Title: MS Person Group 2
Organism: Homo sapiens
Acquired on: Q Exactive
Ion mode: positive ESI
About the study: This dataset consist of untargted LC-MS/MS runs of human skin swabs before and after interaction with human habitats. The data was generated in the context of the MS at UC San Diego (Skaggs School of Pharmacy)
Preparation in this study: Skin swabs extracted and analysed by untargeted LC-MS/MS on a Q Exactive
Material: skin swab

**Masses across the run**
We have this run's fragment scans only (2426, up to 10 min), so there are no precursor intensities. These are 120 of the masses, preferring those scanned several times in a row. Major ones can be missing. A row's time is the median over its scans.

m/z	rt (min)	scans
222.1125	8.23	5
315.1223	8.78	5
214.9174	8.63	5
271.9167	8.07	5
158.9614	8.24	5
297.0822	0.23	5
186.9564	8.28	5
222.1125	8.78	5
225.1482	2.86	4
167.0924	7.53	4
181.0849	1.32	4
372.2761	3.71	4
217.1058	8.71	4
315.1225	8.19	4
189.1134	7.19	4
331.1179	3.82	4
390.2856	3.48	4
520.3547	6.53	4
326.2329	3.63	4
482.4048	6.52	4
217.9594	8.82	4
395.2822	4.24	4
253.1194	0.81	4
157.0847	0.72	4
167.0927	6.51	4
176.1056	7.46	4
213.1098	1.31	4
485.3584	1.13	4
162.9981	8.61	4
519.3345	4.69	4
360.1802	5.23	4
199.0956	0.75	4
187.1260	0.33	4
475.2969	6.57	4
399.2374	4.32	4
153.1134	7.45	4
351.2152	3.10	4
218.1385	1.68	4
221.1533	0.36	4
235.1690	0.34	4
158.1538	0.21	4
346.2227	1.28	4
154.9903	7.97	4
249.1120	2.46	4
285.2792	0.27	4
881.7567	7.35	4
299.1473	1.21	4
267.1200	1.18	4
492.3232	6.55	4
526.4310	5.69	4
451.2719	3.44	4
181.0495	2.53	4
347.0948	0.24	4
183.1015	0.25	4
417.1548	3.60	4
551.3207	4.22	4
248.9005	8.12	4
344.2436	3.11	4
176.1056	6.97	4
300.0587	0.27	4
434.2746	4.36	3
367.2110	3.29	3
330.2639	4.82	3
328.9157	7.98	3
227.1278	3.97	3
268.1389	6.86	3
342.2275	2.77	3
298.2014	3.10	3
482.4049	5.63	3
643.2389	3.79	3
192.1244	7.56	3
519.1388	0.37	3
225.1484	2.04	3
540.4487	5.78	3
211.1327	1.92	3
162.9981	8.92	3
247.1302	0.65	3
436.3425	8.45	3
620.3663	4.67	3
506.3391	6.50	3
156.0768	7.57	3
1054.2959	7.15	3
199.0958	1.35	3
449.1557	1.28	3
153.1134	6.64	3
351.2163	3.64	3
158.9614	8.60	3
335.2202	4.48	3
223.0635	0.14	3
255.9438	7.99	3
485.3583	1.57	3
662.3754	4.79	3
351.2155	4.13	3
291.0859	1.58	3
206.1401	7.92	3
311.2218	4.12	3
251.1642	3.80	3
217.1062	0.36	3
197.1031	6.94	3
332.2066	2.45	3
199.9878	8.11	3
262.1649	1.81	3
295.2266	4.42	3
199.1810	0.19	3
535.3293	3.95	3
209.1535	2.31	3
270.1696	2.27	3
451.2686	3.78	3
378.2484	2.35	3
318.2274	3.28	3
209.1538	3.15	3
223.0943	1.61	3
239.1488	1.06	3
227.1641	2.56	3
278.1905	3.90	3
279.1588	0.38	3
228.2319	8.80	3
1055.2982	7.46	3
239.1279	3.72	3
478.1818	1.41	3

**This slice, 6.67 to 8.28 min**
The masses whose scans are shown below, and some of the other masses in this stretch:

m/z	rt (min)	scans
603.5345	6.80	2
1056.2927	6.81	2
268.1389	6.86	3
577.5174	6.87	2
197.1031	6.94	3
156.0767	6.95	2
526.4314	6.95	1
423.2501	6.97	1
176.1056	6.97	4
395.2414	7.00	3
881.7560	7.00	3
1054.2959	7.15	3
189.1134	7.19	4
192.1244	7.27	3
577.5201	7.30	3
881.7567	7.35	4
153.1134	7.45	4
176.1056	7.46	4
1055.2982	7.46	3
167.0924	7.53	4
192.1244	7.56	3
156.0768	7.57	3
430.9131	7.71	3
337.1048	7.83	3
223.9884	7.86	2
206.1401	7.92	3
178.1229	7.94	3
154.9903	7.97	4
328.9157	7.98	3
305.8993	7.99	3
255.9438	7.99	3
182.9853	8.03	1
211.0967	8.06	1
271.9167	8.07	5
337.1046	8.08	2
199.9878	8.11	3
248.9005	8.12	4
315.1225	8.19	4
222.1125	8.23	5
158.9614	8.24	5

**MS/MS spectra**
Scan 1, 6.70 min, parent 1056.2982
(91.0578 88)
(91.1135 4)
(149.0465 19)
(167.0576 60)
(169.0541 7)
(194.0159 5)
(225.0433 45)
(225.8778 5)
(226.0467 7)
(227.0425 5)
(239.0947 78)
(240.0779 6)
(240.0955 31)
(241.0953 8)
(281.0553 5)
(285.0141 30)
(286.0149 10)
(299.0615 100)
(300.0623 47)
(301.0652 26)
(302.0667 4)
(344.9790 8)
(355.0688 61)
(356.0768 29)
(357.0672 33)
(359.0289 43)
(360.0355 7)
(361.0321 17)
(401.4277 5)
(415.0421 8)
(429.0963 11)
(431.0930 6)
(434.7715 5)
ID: Reads as siloxane background ion.

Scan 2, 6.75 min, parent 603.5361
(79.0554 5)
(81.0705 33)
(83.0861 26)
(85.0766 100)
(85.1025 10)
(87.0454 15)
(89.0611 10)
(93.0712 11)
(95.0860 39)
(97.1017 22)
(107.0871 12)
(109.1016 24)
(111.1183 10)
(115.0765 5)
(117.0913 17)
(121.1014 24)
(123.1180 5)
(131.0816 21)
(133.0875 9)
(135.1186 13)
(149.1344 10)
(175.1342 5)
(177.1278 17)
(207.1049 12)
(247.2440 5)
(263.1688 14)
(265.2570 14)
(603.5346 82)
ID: By mass alone: 131.0816 C5H11N2O2+, 117.0913 C6H13O2+, 109.1016 C8H13+, 97.1017 C7H13+, 95.0860 C7H11+, 85.0766 C4H9N2+, 83.0861 C6H11+, 81.0705 C6H9+. Formula: undetermined. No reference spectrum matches.

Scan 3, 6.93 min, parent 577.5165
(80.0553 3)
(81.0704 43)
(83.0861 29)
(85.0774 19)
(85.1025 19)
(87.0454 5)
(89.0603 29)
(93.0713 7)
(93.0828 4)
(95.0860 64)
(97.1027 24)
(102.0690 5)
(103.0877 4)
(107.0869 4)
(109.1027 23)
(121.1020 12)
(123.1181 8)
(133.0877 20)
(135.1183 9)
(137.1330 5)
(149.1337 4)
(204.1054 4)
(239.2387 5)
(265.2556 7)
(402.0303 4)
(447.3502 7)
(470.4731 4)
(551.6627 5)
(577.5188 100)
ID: By mass alone: 137.1330 C10H17+, 95.0860 C7H11+, 89.0603 C4H9O2+, 83.0861 C6H11+, 81.0704 C6H9+. Formula: undetermined. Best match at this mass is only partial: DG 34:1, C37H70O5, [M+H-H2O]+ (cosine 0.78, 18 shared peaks).

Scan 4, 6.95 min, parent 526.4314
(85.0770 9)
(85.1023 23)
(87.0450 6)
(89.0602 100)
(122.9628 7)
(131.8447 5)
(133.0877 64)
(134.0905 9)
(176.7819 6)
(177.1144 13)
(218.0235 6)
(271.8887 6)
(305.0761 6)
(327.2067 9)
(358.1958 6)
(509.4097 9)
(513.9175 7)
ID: Ion formula probably C27H60NO8+. This spectrum alone may not be enough to confirm it.
Structure candidates for C27H56O8 [M+NH4]+, most likely first: CCCCCCCCCCCCCOCCOCCOCCOCCOCCOCCOCCO, p=10%; CC(C)CCCCCCCCCCOCCOCCOCCOCCOCCOCCOCCO, p=7%; other, p=83%
Assigned peaks: 87.0450 C4H7O2+

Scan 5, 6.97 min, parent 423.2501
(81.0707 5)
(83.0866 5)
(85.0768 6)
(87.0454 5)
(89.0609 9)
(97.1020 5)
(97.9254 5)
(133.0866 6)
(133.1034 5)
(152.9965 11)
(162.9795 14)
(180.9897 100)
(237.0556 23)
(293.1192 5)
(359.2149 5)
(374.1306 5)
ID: By mass alone: 133.0866 C6H13O3+. Ranked ion formulas (unconfirmed): C20H40O7P+ 0.17. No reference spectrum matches.

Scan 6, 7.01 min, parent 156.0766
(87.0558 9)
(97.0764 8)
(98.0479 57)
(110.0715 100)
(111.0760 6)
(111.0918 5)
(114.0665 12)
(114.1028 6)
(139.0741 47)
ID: Likely formula C6H9N3O2 ([M+H]+, ion C6H10N3O2+).
Assigned peaks: 139.0741 C6H9N3O+•; 114.0665 C4H8N3O+ (C2H2O lost); 110.0715 C5H8N3+ (CH2O2 lost); 97.0764 C5H9N2+ (CHNO2 lost); 87.0558 C3H7N2O+ (C3H3NO lost)

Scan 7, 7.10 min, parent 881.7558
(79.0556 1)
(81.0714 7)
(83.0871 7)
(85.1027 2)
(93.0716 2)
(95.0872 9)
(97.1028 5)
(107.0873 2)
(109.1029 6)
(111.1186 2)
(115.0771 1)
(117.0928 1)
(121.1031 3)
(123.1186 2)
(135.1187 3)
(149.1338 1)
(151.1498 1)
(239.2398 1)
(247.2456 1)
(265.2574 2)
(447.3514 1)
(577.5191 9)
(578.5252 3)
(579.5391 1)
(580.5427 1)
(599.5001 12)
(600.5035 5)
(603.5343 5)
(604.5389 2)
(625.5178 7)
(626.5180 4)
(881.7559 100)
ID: Ion formula C55H102NaO6+; adduct and structure open. This ion alone may not settle the call.

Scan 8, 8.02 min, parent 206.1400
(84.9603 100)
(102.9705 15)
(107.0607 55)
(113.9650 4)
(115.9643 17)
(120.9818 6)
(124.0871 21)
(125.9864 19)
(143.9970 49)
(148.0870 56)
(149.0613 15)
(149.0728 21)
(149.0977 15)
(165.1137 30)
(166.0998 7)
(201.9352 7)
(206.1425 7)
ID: Ion formula C10H16N5+; adduct and structure open. This scan alone may not settle the call. Much of the strong signal is not assigned to this ion.

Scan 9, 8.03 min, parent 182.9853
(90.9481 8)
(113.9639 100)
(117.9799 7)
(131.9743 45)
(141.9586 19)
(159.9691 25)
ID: Reads as inorganic or metal-containing ion.

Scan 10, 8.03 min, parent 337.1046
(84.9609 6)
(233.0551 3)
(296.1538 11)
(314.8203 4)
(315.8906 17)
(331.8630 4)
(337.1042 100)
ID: Ion formula C18H18NaO5+; adduct and structure open. This ion alone may not settle the call.

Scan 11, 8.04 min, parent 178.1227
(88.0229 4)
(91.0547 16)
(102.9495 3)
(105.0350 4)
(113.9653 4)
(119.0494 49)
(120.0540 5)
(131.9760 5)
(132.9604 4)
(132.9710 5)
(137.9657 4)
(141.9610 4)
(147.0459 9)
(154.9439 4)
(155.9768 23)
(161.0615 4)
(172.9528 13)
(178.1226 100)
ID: Ion formula probably C11H16NO+.
Assigned peaks: 178.1226 C11H16NO+ precursor; 119.0494 C8H7O+ (C3H9N lost); 91.0547 C7H7+ (C4H9NO lost)

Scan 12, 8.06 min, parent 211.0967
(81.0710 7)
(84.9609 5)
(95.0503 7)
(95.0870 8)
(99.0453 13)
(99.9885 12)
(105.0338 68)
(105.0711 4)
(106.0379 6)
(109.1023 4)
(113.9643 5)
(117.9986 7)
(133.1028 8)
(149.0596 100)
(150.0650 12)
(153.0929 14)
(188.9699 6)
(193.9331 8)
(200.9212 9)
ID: Tentatively 2-(2-Hydroxyethoxy)ethyl benzoate, O=C(OCCOCCO)c1ccccc1 (C11H14O4, [M+H]+). Likely class: Benzene and substituted derivatives.
Structure candidates for C11H14O4 [M+H]+, most likely first: 2-(2-Hydroxyethoxy)ethyl benzoate, O=C(OCCOCCO)c1ccccc1, p=66%; other, p=34%
Assigned peaks: 149.0596 C9H9O2+ (C2H6O2 lost); 105.0338 C7H5O+ (C4H10O3 lost)

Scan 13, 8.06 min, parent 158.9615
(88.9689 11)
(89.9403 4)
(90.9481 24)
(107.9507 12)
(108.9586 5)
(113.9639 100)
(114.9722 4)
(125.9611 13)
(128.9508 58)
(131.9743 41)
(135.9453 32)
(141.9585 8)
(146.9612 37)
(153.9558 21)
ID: Reads as salt cluster ion.

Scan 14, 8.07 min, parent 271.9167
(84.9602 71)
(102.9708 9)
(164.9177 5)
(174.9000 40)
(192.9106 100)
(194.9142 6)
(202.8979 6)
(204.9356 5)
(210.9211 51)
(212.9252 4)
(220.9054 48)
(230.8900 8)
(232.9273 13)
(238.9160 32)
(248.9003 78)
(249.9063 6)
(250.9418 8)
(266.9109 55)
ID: Reads as inorganic or metal-containing ion.

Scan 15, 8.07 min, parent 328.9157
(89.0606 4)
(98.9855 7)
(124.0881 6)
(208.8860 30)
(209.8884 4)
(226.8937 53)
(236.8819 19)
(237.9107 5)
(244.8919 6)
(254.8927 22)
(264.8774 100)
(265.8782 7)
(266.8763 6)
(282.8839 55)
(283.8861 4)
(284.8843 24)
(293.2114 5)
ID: Reads as inorganic or metal-containing ion.

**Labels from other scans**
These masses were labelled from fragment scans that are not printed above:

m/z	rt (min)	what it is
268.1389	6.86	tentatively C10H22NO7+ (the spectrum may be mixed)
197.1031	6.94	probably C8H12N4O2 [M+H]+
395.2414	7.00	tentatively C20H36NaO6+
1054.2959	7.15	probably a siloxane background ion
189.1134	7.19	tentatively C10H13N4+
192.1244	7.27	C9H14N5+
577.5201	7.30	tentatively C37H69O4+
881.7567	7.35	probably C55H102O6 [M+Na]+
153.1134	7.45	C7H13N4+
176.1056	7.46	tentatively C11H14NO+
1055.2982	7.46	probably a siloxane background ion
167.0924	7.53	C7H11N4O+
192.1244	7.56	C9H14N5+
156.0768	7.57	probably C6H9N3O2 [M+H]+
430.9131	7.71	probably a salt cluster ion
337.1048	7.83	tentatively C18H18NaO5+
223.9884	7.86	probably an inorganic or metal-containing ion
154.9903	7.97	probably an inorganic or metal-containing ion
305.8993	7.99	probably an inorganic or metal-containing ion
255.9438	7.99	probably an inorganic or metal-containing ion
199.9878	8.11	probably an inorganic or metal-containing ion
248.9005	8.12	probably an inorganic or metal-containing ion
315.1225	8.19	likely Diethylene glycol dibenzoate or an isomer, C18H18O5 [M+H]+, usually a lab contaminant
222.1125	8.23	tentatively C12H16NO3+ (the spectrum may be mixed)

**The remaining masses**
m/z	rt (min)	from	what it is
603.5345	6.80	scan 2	not assigned
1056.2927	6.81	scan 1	probably a siloxane background ion
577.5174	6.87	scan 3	not assigned
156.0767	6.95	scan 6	probably C6H9N3O2 [M+H]+
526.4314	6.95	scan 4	tentatively C27H60NO8+
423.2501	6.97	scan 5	not assigned
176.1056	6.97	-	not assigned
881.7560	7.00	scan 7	probably C55H102NaO6+
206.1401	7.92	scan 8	probably C10H16N5+ (the spectrum may be mixed)
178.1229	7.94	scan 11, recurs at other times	tentatively C11H16NO+ (perhaps background, or a peak's tail)
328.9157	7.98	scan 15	probably an inorganic or metal-containing ion
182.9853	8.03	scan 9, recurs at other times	probably an inorganic or metal-containing ion (perhaps background, or a peak's tail)
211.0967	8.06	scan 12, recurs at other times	tentatively 2-(2-Hydroxyethoxy)ethyl benzoate, C11H14O4 [M+H]+, usually a lab contaminant (perhaps background, or a peak's tail)
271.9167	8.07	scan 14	probably an inorganic or metal-containing ion
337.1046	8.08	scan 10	probably C18H18NaO5+
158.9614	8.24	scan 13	probably a salt cluster ion